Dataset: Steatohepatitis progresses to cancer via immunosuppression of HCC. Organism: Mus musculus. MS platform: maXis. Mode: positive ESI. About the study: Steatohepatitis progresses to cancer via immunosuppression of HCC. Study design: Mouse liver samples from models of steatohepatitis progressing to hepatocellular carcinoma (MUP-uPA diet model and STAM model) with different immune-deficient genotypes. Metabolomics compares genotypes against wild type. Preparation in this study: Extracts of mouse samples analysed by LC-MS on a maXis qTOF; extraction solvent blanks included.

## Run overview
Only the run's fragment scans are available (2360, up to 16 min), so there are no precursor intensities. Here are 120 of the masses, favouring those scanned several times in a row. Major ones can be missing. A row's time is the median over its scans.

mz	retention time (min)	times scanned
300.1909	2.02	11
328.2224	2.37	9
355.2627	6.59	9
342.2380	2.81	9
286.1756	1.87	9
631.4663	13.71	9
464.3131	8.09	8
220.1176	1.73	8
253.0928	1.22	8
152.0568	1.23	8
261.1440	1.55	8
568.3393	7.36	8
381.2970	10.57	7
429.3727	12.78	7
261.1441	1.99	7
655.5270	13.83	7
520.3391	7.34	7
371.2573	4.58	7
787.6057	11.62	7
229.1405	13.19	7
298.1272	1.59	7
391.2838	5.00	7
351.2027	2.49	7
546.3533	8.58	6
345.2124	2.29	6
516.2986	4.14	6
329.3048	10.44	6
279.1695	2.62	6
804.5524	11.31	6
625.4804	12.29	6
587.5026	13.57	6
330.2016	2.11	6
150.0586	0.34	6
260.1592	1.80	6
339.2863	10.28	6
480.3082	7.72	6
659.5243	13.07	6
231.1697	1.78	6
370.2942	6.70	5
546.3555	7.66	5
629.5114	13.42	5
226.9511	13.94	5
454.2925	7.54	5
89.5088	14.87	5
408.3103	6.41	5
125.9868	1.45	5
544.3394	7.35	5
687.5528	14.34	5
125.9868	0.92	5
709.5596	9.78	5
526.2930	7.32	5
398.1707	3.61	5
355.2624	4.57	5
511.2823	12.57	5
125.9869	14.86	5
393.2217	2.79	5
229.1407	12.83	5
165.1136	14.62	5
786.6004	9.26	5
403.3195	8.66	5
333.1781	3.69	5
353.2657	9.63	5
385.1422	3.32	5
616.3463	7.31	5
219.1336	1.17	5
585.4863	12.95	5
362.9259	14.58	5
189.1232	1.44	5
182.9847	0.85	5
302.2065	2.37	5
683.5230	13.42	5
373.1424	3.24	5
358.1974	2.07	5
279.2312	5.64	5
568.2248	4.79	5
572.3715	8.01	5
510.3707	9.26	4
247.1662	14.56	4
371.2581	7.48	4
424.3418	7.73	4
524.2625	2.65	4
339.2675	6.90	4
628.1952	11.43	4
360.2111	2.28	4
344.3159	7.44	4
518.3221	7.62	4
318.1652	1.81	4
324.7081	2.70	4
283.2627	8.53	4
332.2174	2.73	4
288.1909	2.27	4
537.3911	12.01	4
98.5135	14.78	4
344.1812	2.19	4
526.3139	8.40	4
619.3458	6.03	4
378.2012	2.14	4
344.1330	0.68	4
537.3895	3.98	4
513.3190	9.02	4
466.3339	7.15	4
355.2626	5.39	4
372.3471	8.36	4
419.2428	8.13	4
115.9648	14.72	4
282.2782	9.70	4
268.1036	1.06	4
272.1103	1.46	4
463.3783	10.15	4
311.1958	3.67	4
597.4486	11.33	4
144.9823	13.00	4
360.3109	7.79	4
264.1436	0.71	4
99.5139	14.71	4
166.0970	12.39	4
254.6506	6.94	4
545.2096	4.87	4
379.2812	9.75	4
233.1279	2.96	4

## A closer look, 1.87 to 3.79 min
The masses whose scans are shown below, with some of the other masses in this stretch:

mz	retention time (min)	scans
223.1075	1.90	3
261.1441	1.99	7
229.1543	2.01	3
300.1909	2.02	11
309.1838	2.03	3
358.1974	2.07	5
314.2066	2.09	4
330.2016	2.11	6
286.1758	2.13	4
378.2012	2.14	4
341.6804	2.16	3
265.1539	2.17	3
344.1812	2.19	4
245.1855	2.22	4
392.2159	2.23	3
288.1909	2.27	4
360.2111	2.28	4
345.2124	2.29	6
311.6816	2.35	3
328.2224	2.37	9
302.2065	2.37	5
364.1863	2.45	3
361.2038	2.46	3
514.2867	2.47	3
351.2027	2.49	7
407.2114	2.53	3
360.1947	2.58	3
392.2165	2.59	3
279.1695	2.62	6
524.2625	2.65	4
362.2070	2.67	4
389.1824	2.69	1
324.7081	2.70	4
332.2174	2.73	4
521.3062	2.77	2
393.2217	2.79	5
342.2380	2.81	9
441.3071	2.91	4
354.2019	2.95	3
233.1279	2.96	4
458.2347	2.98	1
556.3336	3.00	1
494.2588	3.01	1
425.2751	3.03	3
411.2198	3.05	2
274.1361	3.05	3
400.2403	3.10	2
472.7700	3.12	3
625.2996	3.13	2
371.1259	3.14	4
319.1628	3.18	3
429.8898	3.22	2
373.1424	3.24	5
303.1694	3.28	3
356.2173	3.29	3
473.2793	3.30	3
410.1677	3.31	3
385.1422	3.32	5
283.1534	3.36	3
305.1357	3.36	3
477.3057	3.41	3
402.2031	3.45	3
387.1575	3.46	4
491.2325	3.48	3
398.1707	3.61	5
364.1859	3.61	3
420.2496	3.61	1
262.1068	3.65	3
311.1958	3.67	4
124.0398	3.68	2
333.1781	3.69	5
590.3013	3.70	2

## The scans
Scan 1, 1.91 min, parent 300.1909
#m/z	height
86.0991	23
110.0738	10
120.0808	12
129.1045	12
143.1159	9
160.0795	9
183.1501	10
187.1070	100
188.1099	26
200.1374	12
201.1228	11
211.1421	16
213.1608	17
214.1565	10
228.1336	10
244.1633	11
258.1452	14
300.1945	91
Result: Precursor loses C3H6 to 258.1452. Small ions: 120.0808 C8H10N+.

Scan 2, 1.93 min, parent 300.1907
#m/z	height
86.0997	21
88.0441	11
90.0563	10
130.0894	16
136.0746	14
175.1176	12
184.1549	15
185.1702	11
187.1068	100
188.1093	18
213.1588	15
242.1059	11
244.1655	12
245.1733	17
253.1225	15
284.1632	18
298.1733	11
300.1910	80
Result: C14H26N3O4+; most likely C14H25N3O4 as [M+H]+. No structure assigned. This scan alone may not settle the call. Confidence 0.91.
Assigned peaks:
300.1910 = precursor
245.1733 = C13H25O4+ (CHN3 lost)
244.1655 = C11H22N3O3+ (C3H4O lost)
213.1588 = C11H21N2O2+ (C3H5NO2 lost)
187.1068 = C8H15N2O3+ (C6H11NO lost)
136.0746 = C8H10NO+ (C6H16N2O3 lost)
Structure candidates for C14H25N3O4 [M+H]+, most likely first:
Ala-Pro-Ile, CCC(C)C(NC(=O)C1CCCN1C(=O)C(C)N)C(=O)O, p=9%
Ala-Pro-Leu, CC(C)CC(NC(=O)C1CCCN1C(=O)C(C)N)C(=O)O, p=4%
other, p=87%

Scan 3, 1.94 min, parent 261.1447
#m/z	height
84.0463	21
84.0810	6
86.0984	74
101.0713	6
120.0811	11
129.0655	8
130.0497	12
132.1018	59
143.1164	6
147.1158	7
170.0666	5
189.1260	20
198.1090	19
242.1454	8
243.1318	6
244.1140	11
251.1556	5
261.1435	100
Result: The ion is C11H21N2O5+. This scan alone may not settle the call.

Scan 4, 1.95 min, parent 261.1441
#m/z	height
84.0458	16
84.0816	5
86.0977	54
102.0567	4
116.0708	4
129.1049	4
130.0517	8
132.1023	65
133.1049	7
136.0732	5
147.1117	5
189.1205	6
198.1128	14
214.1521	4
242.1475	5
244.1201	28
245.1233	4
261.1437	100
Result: The ion is C11H21N2O5+. This scan alone may not settle the call.

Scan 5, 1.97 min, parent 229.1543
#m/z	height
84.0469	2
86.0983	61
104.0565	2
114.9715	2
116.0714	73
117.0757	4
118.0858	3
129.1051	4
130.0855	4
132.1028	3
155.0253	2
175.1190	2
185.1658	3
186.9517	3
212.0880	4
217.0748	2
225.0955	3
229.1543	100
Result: The ion is C11H21N2O3+. This scan alone may not settle the call.

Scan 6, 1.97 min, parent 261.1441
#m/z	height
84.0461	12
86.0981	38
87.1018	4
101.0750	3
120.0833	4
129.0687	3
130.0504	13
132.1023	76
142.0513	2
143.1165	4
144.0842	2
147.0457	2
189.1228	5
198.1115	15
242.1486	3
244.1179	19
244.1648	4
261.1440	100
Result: Tentatively gamma-Glutamylleucine, CC(C)CC(NC(=O)CCC(N)C(=O)O)C(=O)O or a related isomer (C11H20N2O5, [M+H]+). Confidence 0.53. Class: Carboxylic acids and derivatives.
Assigned peaks:
261.1440 = precursor
244.1179 = C11H18NO5+ (NH3 lost)
198.1115 = C10H16NO3+ (CH5NO2 lost)
189.1228 = C8H17N2O3+ (C3H4O2 lost)
132.1023 = C6H14NO2+ (C5H7NO3 lost)
130.0504 = C5H8NO3+ (C6H13NO2 lost)

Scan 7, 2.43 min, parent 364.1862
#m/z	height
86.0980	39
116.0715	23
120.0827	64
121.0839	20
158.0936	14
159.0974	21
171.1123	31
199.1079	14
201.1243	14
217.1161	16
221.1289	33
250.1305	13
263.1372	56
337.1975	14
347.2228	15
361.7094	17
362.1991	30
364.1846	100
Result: Tentative composition C18H26N3O5+.

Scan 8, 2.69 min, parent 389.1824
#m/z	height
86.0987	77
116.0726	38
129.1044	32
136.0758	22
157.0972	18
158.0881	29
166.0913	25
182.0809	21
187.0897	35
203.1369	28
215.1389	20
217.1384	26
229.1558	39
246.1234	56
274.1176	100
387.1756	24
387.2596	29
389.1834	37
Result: Small ions: 136.0758 C8H10NO+.

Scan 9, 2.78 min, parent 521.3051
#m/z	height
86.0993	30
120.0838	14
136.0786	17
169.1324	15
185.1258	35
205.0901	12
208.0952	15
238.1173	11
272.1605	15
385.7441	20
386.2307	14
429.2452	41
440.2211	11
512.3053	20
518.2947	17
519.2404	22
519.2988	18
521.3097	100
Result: Not annotated.

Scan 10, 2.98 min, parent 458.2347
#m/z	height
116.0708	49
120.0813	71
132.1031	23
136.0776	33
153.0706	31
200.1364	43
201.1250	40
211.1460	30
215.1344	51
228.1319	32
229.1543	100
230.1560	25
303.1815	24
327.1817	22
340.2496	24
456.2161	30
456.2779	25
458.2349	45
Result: Small ions: 120.0813 C8H10N+, 116.0708 C5H10NO2+.

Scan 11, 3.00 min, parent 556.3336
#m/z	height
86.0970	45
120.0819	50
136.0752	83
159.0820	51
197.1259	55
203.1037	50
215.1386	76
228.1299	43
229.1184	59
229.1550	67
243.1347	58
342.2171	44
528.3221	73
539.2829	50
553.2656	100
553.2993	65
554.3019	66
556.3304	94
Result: C26H46N5O8+; most likely C26H45N5O8 as [M+H]+. No structure assigned. Confidence 0.85. Class: Polypeptides. This scan alone may not settle the call.
Assigned peaks:
556.3304 = precursor
342.2171 = C22H30O3+•
243.1347 = C11H19N2O4+
229.1550 = C11H21N2O3+
229.1184 = C10H17N2O4+
228.1299 = C5H18N5O5+
215.1386 = C10H19N2O3+
197.1259 = C8H15N5O+•
136.0752 = C8H10NO+
86.0970 = C5H12N+
Structure candidates for C26H45N5O8 [M+H]+, most likely first:
CCC(C)C(N)C(=O)NC(C(=O)NC(CC(=O)O)C(=O)N1CCCC1C(=O)NC(C(=O)O)C(C)C)C(C)CC (in silico), p=6%
CCC(C)C(NC(=O)C(N)CC(C)C)C(=O)NC(CC(=O)O)C(=O)N1CCCC1C(=O)NC(C(=O)O)C(C)C (in silico), p=3%
CC(C)CC(N)C(=O)NC(CC(C)C)C(=O)NC(CC(=O)O)C(=O)N1CCCC1C(=O)NC(C(=O)O)C(C)C (in silico), p=3%
other, p=88%

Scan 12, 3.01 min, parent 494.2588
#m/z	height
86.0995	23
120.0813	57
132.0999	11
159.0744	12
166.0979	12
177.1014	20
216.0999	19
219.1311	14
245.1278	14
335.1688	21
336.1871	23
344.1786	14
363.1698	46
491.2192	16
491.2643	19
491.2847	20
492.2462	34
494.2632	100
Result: Tentative composition C23H36N5O7+. This scan alone may not settle the call. Confidence 0.74.
Assigned peaks:
494.2632 = precursor
363.1698 = C22H23N2O3+
336.1871 = C12H26N5O6+ (C11H10O lost)
245.1278 = C14H17N2O2+
177.1014 = C10H13N2O+
166.0979 = C8H12N3O+
120.0813 = C8H10N+

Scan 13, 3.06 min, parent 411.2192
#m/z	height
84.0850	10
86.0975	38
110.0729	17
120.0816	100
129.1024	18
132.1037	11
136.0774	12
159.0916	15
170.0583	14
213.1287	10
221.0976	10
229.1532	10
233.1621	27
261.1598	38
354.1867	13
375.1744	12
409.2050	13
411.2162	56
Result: Small ions: 159.0916 C10H11N2+, 129.1024 C6H13N2O+.

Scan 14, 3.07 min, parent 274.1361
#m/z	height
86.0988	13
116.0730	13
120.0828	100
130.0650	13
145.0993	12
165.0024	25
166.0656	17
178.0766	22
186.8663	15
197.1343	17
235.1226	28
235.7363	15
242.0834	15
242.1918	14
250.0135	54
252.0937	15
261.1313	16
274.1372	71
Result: Small ions: 130.0650 C9H8N+.

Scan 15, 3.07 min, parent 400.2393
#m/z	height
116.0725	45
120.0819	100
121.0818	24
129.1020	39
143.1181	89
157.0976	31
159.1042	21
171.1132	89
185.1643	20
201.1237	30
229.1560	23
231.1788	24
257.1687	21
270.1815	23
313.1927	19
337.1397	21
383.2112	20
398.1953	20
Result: Precursor loses NH3 to 383.2112. Small ions: 143.1181 C7H15N2O+.

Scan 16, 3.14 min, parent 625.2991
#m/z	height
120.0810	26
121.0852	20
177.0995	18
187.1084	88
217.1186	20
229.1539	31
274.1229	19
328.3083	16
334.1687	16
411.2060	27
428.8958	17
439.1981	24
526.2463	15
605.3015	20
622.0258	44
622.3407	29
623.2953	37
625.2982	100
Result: Tentative composition C31H41N6O8+. This scan alone may not settle the call. Confidence 0.61.
Assigned peaks:
625.2982 = precursor
526.2463 = C30H32N5O4+
439.1981 = C23H27N4O5+ (C8H14N2O3 lost)
411.2060 = C27H27N2O2+
334.1687 = C21H22N2O2+•
229.1539 = C11H21N2O3+
187.1084 = C8H15N2O3+
121.0852 = C5H13O3+
120.0810 = C8H10N+

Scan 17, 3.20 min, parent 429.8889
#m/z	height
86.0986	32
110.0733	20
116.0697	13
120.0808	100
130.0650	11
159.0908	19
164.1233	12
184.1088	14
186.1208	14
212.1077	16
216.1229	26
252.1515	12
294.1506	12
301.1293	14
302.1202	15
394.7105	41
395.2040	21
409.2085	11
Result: Small ions: 159.0908 C10H11N2+, 130.0650 C9H8N+, 120.0808 C8H10N+, 116.0697 C5H10NO2+.

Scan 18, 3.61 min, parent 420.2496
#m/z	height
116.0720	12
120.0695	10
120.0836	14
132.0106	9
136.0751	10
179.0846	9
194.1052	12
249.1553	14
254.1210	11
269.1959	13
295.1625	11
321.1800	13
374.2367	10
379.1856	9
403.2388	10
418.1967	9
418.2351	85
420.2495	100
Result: Tentative composition C22H34N3O5+. This scan alone may not settle the call.

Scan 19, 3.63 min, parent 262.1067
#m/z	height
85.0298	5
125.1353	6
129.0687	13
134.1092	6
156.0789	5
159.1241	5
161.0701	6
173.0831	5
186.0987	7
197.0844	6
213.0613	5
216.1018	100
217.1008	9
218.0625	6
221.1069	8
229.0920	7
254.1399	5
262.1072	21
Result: Tentative composition C14H16NO4+. Confidence 0.88.
Assigned peaks:
262.1072 = precursor
216.1018 = C13H14NO2+ (CH2O2 lost)
129.0687 = C10H9+ (C4H7NO4 lost)

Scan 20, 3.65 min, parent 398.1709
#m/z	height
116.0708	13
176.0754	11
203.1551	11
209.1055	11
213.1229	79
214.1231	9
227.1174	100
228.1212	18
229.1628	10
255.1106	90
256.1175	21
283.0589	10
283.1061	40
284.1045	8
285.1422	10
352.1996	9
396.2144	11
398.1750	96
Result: Small ions: 116.0708 C5H10NO2+.

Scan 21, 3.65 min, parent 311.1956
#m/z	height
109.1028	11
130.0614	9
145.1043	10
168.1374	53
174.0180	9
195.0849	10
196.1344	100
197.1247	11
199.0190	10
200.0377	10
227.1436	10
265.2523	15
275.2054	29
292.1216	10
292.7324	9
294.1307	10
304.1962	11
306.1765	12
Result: Tentative composition C16H27N2O4+. This scan alone may not settle the call.

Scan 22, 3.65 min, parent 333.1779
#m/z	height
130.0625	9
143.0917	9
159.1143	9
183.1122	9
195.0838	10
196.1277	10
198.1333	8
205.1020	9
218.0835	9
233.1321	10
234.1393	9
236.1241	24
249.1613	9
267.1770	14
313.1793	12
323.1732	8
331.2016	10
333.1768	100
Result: Tentative composition C16H26N2NaO4+.

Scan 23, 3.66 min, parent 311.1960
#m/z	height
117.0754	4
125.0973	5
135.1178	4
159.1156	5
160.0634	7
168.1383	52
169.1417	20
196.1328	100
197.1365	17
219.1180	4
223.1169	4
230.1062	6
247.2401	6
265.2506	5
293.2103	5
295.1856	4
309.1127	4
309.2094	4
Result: C16H27N2O4+; most likely C16H26N2O4 as [M+H]+. No structure assigned. This scan alone may not settle the call. Confidence 0.73.
Assigned peaks:
196.1328 = C11H18NO2+ (C5H9NO2 lost)
168.1383 = C10H18NO+ (C6H9NO3 lost)
159.1156 = C12H15+ (C4H12N2O4 lost)

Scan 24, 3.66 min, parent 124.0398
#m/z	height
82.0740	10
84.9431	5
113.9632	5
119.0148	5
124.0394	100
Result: The ion is C6H6NO2+. This scan alone may not settle the call.

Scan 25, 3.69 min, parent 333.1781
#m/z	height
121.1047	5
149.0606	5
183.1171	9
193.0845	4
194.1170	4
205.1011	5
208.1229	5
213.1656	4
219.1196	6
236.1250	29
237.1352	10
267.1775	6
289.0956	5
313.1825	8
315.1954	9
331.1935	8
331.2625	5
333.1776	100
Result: Comes out with scan 23, and the two masses fit one molecule, C16H26N2O4, as [M+H]+ there and [M+Na]+ here. That would make the ion C16H26N2NaO4+.

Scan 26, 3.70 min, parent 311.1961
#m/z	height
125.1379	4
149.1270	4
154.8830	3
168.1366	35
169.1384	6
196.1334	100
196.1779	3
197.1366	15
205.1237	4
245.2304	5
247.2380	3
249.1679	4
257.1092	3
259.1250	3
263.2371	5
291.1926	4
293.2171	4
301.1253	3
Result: C16H27N2O4+; most likely C16H26N2O4 as [M+H]+. No structure assigned. This scan alone may not settle the call. Confidence 0.73.
Assigned peaks:
196.1334 = C11H18NO2+ (C5H9NO2 lost)

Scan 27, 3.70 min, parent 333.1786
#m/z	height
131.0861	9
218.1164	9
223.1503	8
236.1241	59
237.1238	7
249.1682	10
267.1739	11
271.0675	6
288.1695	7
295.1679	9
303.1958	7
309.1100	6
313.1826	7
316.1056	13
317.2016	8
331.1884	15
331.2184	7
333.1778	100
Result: Appears at about the same time as scan 23, and the two masses fit one molecule, C16H26N2O4, as [M+H]+ there and [M+Na]+ here. That would make the ion C16H26N2NaO4+.

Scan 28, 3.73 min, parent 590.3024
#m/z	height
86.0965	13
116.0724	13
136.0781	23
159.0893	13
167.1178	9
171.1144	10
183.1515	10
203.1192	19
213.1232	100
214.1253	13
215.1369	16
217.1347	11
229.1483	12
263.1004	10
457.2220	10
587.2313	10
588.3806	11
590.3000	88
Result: C29H44N5O6S+; most likely C29H43N5O6S as [M+H]+. No structure assigned. This scan alone may not settle the call. Confidence 0.82.
Assigned peaks:
590.3000 = precursor
457.2220 = C27H29N4O3+
229.1483 = C10H21N4S+
213.1232 = C10H17N2O3+
167.1178 = C9H15N2O+
136.0781 = C5H14NOS+
86.0965 = C5H12N+
Structure candidates for C29H43N5O6S [M+H]+, most likely first:
CSCCC(NC(=O)C(N)C(C)C)C(=O)NC(Cc1ccccc1)C(=O)N1CCCC1C(=O)N1CCCC1C(=O)O (in silico), p=16%
other, p=84%

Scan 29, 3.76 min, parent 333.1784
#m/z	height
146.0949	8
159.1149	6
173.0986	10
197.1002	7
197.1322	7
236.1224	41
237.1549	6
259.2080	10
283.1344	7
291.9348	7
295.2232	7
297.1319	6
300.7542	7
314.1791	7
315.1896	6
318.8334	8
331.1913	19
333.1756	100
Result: Appears at about the same time as scan 23, and the two masses fit one molecule, C16H26N2O4, as [M+H]+ there and [M+Na]+ here. The ion is then C16H26N2NaO4+.

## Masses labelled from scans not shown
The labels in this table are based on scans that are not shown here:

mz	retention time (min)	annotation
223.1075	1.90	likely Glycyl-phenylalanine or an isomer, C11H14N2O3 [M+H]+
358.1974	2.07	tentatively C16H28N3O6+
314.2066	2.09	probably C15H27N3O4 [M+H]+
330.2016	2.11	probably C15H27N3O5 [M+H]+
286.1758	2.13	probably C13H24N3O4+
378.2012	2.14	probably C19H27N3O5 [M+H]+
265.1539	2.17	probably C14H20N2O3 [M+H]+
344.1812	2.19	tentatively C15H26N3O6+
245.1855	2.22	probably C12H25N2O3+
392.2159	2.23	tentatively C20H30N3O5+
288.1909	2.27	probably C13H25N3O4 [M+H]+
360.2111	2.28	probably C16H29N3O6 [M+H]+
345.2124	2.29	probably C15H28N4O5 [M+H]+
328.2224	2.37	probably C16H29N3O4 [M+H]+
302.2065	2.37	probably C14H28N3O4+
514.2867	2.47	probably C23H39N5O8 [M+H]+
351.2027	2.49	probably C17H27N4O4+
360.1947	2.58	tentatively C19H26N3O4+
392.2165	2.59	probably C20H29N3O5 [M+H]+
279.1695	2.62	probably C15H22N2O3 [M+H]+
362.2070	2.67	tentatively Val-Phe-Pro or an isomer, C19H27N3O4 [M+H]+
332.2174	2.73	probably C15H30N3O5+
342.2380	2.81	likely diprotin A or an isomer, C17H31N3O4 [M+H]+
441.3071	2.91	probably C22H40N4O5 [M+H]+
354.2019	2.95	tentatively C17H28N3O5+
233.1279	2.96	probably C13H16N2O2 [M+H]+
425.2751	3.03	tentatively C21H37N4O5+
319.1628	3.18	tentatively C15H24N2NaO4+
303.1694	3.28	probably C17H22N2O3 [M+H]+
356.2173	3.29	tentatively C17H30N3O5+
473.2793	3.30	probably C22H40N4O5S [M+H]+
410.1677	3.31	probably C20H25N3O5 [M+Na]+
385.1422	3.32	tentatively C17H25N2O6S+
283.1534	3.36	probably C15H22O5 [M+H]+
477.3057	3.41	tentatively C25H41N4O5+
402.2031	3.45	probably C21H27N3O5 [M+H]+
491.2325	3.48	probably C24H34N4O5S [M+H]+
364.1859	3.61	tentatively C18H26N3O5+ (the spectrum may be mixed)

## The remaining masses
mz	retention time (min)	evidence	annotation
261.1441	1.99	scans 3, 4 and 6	tentatively gamma-Glutamylleucine or an isomer, C11H20N2O5 [M+H]+
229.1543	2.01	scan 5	probably C11H21N2O3+
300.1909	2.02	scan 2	probably C14H25N3O4 [M+H]+
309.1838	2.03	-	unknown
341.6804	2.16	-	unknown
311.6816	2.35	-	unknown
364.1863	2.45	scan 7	tentatively C18H26N3O5+
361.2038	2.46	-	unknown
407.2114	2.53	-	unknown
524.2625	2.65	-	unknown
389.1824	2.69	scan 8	unknown
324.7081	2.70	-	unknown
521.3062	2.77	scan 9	unknown
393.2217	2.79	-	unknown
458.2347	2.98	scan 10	unknown
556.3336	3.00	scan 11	probably C26H45N5O8 [M+H]+
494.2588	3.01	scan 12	tentatively C23H36N5O7+
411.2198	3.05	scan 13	unknown
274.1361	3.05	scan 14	unknown
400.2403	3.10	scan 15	unknown
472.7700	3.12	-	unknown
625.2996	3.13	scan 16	tentatively C31H41N6O8+
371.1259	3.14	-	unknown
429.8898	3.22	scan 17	unknown
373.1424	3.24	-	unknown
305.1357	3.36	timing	probably [M+Na]+ of the molecule that gives 283.1534 (C15H22O5)
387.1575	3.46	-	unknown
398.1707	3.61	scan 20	unknown
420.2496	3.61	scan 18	tentatively C22H34N3O5+
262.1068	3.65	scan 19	tentatively C14H16NO4+
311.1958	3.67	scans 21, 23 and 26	probably C16H26N2O4 [M+H]+
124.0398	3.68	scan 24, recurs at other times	probably C6H6NO2+ (perhaps background, or a peak's tail)
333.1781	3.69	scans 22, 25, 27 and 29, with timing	probably [M+Na]+ of the molecule that gives 311.1958 (C16H26N2O4)
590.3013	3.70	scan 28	probably C29H43N5O6S [M+H]+

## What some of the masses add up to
- At 3.36 min, 2 masses probably come from one molecule, C15H22O5: 283.1534 [M+H]+ and 305.1357 [M+Na]+.
- At 3.67 min, 2 masses probably come from one molecule, C16H26N2O4: 311.1958 [M+H]+ and 333.1781 [M+Na]+.